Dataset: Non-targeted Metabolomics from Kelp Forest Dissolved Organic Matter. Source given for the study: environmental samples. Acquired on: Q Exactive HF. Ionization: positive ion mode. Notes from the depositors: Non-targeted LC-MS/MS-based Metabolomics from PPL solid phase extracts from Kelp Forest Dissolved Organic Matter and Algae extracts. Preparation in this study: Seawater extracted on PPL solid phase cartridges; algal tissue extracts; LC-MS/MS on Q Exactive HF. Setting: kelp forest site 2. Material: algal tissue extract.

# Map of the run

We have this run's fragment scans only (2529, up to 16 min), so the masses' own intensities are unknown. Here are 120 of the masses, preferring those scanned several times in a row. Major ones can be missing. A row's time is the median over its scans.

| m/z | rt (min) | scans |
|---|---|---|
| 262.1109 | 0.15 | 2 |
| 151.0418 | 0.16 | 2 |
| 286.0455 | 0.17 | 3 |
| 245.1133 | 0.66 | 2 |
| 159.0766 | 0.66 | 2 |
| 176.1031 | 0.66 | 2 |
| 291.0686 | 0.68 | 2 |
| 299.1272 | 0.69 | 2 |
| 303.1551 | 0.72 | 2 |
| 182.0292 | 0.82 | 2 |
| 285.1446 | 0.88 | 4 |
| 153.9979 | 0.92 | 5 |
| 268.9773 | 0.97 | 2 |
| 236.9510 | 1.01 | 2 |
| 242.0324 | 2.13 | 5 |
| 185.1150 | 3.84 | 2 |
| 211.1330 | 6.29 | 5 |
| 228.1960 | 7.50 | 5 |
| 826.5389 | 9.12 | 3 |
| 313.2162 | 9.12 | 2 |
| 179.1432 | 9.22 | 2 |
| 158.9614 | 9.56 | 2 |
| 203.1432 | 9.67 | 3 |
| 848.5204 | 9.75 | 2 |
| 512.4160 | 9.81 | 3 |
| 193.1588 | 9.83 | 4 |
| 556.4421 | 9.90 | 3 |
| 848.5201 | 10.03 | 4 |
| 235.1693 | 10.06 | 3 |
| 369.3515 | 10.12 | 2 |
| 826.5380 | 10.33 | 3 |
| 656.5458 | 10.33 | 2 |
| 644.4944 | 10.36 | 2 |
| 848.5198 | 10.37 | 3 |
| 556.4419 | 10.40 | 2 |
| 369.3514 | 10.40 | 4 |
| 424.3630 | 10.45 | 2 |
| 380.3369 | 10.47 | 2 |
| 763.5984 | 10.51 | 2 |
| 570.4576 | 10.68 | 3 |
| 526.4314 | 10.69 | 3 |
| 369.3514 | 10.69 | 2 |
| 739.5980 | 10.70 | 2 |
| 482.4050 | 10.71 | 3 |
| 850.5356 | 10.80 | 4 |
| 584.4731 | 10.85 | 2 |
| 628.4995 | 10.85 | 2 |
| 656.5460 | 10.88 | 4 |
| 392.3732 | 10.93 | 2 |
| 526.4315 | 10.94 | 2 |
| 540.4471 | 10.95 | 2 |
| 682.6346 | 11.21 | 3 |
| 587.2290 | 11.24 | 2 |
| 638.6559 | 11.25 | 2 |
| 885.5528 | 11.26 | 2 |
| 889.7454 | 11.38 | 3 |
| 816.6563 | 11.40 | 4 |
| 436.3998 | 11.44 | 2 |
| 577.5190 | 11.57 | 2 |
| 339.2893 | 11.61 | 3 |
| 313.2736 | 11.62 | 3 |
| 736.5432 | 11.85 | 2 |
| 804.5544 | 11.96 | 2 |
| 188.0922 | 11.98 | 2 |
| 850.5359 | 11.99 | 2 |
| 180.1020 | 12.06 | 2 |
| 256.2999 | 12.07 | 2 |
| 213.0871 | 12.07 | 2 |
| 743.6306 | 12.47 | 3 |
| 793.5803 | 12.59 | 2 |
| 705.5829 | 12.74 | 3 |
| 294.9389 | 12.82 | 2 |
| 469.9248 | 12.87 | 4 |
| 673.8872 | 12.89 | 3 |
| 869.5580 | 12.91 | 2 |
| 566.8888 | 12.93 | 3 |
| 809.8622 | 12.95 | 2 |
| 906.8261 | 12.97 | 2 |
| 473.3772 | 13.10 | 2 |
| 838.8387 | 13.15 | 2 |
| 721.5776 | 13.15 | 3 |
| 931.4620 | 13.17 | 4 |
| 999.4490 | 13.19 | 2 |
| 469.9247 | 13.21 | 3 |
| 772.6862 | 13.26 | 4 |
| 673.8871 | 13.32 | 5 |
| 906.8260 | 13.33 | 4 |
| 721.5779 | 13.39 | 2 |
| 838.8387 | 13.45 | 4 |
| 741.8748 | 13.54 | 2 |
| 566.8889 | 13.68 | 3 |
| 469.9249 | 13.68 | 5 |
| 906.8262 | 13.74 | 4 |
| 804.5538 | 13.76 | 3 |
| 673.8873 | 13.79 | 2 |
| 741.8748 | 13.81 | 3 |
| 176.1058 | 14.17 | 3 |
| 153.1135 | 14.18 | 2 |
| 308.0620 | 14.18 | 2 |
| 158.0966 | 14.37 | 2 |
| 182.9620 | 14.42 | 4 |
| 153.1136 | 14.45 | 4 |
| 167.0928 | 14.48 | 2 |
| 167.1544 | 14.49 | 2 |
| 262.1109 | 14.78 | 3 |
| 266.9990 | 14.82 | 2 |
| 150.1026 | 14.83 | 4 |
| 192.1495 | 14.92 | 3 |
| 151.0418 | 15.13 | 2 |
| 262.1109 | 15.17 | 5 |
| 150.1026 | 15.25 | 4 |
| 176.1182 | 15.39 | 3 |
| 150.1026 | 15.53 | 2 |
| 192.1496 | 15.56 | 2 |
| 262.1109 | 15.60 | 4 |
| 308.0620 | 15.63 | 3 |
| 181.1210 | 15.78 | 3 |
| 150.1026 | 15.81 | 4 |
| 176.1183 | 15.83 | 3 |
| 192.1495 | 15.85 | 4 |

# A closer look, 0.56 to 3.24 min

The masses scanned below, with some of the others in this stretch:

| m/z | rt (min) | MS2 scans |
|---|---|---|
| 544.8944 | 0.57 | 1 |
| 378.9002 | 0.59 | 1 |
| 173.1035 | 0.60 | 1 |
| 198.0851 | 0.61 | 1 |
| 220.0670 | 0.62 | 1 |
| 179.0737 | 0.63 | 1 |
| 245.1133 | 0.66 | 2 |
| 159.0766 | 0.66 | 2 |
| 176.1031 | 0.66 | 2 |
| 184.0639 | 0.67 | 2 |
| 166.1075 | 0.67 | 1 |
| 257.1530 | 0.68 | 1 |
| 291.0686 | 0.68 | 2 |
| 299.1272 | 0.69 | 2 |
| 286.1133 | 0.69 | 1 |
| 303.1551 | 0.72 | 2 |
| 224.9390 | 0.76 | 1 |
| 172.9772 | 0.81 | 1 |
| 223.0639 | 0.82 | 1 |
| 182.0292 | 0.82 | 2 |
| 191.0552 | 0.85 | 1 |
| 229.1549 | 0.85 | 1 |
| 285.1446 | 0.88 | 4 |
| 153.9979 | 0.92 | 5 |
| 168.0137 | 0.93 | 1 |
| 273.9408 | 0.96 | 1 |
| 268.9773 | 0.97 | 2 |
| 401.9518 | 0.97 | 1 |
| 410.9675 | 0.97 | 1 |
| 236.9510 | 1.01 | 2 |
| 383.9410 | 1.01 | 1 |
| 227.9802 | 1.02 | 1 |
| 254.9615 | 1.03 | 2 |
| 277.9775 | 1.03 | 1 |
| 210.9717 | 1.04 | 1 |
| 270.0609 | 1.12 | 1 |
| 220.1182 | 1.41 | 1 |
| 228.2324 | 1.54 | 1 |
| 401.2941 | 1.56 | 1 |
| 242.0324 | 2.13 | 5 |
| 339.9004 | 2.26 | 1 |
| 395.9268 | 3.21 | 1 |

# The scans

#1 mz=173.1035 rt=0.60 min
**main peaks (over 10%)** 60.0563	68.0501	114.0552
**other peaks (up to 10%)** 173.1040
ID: Ion C6H13N4O2+, likely [M+H]+ of C6H12N4O2; structure open. (p = 0.93). Class: Carboxylic acids and derivatives.
Chance of each structure for C6H12N4O2 [M+H]+: carnosidine, N=C(N)NCC1CC1(N)C(=O)O (12%) | 2-amino-5-(diaminomethylideneamino)pent-3-enoic acid, NC(N)=NCC=CC(N)C(=O)O (8%) | Enduracididine, NC1=NCC(CC(N)C(=O)O)N1 (7%) | not listed (73%)
Annotated peaks: m/z 68.0501 C4H6N+ | m/z 114.0552 C5H8NO2+ | m/z 173.1040 C6H13N4O2+ (precursor)

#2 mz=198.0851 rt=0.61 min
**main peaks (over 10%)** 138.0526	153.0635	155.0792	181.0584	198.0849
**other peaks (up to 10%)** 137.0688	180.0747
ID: C6H13N3O3, seen as [M+Na]+. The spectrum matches Citrulline, NC(=O)NCCCC(N)C(=O)O (MSI level 2). Class: Carboxylic acids and derivatives.
Annotated peaks: m/z 137.0688 C5H10N2NaO+ | m/z 138.0526 C5H9NNaO2+ | m/z 153.0635 C5H10N2NaO2+ | m/z 155.0792 C5H12N2NaO2+ | m/z 180.0747 C6H11N3NaO2+ | m/z 181.0584 C6H10N2NaO3+ | m/z 198.0849 C6H13N3NaO3+ (precursor)

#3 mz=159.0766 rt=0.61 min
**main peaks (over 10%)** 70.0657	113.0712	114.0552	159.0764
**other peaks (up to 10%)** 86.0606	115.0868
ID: Ion formula C6H11N2O3+; adduct and structure open. (p = 1.00). Class: Carboxylic acids and derivatives.
Annotated peaks: m/z 70.0657 C4H8N+ | m/z 113.0712 C5H9N2O+ | m/z 114.0552 C5H8NO2+ | m/z 115.0868 C5H11N2O+ | m/z 159.0764 C6H11N2O3+ (precursor)

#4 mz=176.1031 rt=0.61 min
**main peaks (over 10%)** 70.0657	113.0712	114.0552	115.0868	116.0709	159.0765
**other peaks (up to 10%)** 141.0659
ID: Elutes with scan 2, and the two masses fit one molecule, C6H13N3O3, as [M+Na]+ there and [M+H]+ here. Putatively Citrulline (C6H13N3O3, [M+H]+): NC(=O)NCCCC(N)C(=O)O. (Organic acids and derivatives / Carboxylic acids and derivatives).
Annotated peaks: m/z 70.0657 C4H8N+ | m/z 113.0712 C5H9N2O+ | m/z 114.0552 C5H8NO2+ | m/z 115.0868 C5H11N2O+ | m/z 116.0709 C5H10NO2+ from *CCCC(N)C(=O)O | m/z 141.0659 C6H9N2O2+ | m/z 159.0765 C6H11N2O3+

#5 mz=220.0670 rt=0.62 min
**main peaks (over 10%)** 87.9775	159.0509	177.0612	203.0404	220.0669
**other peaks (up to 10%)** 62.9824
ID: Comes out with scan 2, and the two masses fit one molecule, C6H13N3O3, as [M+Na]+ there and [M+2Na-H]+ here. Going by this scan only: Losses from the precursor: NH3 to 203.0404, HNCO to 177.0612.

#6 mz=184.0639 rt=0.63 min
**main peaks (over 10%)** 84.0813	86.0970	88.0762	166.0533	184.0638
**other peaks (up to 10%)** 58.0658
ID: Ion formula C5H14NO4S+; adduct and structure open. (p = 1.00). Class: Organic sulfonic acids and derivatives.
Annotated peaks: m/z 84.0813 C5H10N+ | m/z 86.0970 C5H12N+ | m/z 88.0762 C4H10NO+ | m/z 166.0533 C5H12NO3S+ | m/z 184.0638 C5H14NO4S+ (precursor)

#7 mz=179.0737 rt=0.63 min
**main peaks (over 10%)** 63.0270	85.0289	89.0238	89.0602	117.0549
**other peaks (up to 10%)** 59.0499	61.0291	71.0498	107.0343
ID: Ion C7H15O3S+, likely [M]+ of C7H15O3S; structure open. (p = 0.88).
Chance of each structure for C7H15O3S [M]+: 4-dimethylsulfonio-2-methoxybutyrate, COC(CC[S+](C)C)C(=O)O (21%) | COC(=O)C(O)CC[S+](C)C (in silico) (16%) | not listed (63%)
Annotated peaks: m/z 59.0499 C3H7O+ | m/z 61.0291 C2H5O2+ | m/z 63.0270 C2H7S+ | m/z 71.0498 C4H7O+ | m/z 85.0289 C4H5O2+ | m/z 89.0238 C3H5O3+ | m/z 89.0602 C4H9O2+ | m/z 117.0549 C5H9O3+

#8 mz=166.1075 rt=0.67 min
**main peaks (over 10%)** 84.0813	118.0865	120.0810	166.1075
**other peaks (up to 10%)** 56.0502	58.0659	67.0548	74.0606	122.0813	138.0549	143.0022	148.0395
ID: Tentatively 2-hydroxy-N,N-bis(2-hydroxyethyl)ethanamine oxide, [O-][N+](CCO)(CCO)CCO (C6H15NO4, [M+H]+). (p = 0.61). Class: Organonitrogen compounds.
Chance of each structure for C6H15NO4 [M+H]+: 2-hydroxy-N,N-bis(2-hydroxyethyl)ethanamine oxide, [O-][N+](CCO)(CCO)CCO (61%) | not listed (39%)
Annotated peaks: m/z 56.0502 C3H6N+ | m/z 58.0659 C3H8N+ | m/z 74.0606 C3H8NO+ | m/z 84.0813 C5H10N+ | m/z 118.0865 C5H12NO2+ | m/z 122.0813 C4H12NO3+ | m/z 166.1075 C6H16NO4+ (precursor)

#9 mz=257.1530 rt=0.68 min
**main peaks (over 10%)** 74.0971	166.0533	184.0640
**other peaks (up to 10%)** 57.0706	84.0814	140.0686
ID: Small ions: 84.0814 C5H10N+, 74.0971 C4H12N+.

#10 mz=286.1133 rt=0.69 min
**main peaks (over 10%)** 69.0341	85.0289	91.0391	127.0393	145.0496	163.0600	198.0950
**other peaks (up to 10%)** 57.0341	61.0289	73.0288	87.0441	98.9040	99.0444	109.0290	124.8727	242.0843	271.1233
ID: Ion C9H20NO9+, likely [M+NH4]+ of C9H16O9; structure open. (p = 0.96).
Annotated peaks: m/z 57.0341 C3H5O+ | m/z 61.0289 C2H5O2+ | m/z 69.0341 C4H5O+ | m/z 73.0288 C3H5O2+ | m/z 85.0289 C4H5O2+ | m/z 87.0441 C4H7O2+ | m/z 91.0391 C3H7O3+ | m/z 99.0444 C5H7O2+ | m/z 109.0290 C6H5O2+ | m/z 127.0393 C6H7O3+ | m/z 145.0496 C6H9O4+ | m/z 163.0600 C6H11O5+

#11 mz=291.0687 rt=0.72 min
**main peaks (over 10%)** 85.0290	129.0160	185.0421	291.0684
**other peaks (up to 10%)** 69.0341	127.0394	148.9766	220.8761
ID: Elutes with scan 10, and together they fit one molecule, C9H16O9, as [M+NH4]+ there and [M+Na]+ here. The ion is then C9H16NaO9+.
Chance of each structure for C9H16O9 [M+Na]+: 2-(beta-mannosyl)-glyceric acid, O=C(O)C(CO)OC1OC(CO)C(O)C(O)C1O (16%) | beta-mannosylglycerate, O=C(OC1OC(CO)C(O)C(O)C1O)C(O)CO (4%) | not listed (80%)
Annotated peaks: m/z 85.0290 C4H5O2+ | m/z 129.0160 C3H6NaO4+ | m/z 185.0421 C6H10NaO5+ | m/z 291.0684 C9H16NaO9+ (precursor)

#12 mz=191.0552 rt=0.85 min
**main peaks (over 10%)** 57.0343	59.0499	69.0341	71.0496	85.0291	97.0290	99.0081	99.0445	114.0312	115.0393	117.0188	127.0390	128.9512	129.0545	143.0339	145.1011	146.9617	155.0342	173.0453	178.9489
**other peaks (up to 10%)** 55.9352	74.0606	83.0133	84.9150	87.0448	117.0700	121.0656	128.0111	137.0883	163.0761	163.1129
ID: Ion formula C7H11O6+; adduct and structure open. (p = 1.00).
Chance of each structure for C7H10O6 [M+H]+: COC1=C(O)C(=O)OC1C(O)CO (8%) | 2-O-methylascorbic acid, COC1=C(O)C(C(O)CO)OC1=O (8%) | not listed (84%)
Annotated peaks: m/z 57.0343 C3H5O+ | m/z 59.0499 C3H7O+ | m/z 69.0341 C4H5O+ | m/z 71.0496 C4H7O+ | m/z 83.0133 C4H3O2+ | m/z 85.0291 C4H5O2+ | m/z 87.0448 C4H7O2+ | m/z 97.0290 C5H5O2+ | m/z 99.0081 C4H3O3+ | m/z 99.0445 C5H7O2+ | m/z 115.0393 C5H7O3+ | m/z 117.0188 C4H5O4+ | m/z 127.0390 C6H7O3+ | m/z 129.0545 C6H9O3+ | m/z 143.0339 C6H7O4+ | m/z 155.0342 C7H7O4+ | m/z 173.0453 C7H9O5+

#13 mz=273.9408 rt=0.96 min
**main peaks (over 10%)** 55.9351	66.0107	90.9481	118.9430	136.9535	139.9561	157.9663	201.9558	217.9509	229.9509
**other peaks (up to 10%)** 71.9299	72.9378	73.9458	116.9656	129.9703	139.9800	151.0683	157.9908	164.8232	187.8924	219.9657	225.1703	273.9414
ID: Likely inorganic or metal-containing ion. (p = 0.65)

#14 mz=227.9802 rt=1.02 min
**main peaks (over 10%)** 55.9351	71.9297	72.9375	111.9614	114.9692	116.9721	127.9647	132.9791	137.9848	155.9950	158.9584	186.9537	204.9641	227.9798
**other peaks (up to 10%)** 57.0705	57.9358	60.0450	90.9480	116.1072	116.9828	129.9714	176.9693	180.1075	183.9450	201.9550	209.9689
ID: Likely inorganic or metal-containing ion. (p = 0.65)

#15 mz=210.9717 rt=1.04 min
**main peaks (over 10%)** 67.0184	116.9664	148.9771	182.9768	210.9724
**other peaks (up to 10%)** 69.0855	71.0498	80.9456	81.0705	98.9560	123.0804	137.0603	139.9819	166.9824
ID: Likely inorganic or metal-containing ion. (p = 0.65)

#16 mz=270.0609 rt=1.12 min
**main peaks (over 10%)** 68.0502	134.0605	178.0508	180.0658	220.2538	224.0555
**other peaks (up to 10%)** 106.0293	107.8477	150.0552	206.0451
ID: Ion C11H12NO7+, likely [M+H]+ of C11H11NO7; structure open. (p = 0.92).
Annotated peaks: m/z 68.0502 C4H6N+ | m/z 106.0293 C6H4NO+ | m/z 134.0605 C8H8NO+ | m/z 150.0552 C8H8NO2+ | m/z 178.0508 C9H8NO3+ | m/z 180.0658 C9H10NO3+ | m/z 206.0451 C10H8NO4+ | m/z 224.0555 C10H10NO5+

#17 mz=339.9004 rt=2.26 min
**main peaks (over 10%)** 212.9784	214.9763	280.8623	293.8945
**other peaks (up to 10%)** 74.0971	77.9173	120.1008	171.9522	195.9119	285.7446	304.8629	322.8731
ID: Likely inorganic or metal-containing ion. (p = 0.80)

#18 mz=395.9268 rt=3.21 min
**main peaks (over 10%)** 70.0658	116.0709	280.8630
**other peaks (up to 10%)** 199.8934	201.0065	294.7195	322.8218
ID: Small ions: 116.0709 C5H10NO2+, 70.0658 C4H8N+. Commonly read as 70.0658 (proline immonium), though other structures fit.

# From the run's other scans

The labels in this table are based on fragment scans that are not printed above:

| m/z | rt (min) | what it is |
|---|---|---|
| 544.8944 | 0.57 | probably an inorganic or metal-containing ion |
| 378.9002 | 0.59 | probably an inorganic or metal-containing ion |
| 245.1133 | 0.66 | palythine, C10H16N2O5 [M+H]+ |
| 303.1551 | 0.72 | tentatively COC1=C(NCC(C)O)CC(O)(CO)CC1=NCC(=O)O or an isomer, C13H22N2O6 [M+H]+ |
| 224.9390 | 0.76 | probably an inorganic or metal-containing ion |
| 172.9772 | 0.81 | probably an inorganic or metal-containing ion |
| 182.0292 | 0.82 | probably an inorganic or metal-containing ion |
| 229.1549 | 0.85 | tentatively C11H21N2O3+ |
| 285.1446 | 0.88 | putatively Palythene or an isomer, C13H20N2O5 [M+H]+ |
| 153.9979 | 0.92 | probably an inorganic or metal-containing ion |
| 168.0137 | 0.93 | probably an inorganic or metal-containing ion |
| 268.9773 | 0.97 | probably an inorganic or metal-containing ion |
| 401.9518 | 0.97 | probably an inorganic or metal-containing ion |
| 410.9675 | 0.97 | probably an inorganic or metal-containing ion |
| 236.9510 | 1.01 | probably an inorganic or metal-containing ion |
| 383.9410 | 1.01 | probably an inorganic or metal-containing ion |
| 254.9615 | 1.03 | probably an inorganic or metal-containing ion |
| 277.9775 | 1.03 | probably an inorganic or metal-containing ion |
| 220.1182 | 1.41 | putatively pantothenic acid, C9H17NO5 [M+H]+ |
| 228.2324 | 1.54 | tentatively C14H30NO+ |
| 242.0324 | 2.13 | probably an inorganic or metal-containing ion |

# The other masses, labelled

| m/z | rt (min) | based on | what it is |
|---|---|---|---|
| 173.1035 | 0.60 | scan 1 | probably C6H12N4O2 [M+H]+ |
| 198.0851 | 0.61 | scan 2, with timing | probably [M+Na]+ of the molecule that gives 176.1031 (putatively Citrulline) |
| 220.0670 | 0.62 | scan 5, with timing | probably [M+2Na-H]+ of the molecule that gives 176.1031 (putatively Citrulline) |
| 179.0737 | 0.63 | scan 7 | probably C7H15O3S [M]+ |
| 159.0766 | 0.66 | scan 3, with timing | probably [M+H-NH3]+ of the molecule that gives 176.1031 (putatively Citrulline) |
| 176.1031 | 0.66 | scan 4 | putatively Citrulline, C6H13N3O3 [M+H]+ |
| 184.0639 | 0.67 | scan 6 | C5H14NO4S+ |
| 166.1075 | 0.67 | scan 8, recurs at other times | tentatively 2-hydroxy-N,N-bis(2-hydroxyethyl)ethanamine oxide, C6H15NO4 [M+H]+, usually a lab contaminant (perhaps background, or a peak's tail) |
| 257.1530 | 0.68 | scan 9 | no label |
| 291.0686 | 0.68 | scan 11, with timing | probably [M+Na]+ of the molecule that gives 286.1133 (C9H16O9) |
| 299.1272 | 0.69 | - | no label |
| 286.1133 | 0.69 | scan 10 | probably C9H16O9 [M+NH4]+ |
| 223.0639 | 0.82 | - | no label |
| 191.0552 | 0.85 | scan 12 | C7H11O6+ |
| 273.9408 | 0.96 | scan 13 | probably an inorganic or metal-containing ion |
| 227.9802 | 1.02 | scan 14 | probably an inorganic or metal-containing ion |
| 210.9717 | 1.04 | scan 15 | probably an inorganic or metal-containing ion |
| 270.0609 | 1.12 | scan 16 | probably C11H11NO7 [M+H]+ |
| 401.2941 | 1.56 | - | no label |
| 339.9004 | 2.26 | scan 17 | probably an inorganic or metal-containing ion |
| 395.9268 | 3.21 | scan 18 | no label |

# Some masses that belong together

- At 0.66 min, 4 masses probably come from one molecule, putatively Citrulline (C6H13N3O3): 176.1031 [M+H]+, 198.0851 [M+Na]+, 220.0670 [M+2Na-H]+ and 159.0766 [M+H-NH3]+.
- At 0.69 min, 2 masses probably come from one molecule, C9H16O9: 286.1133 [M+NH4]+ and 291.0686 [M+Na]+.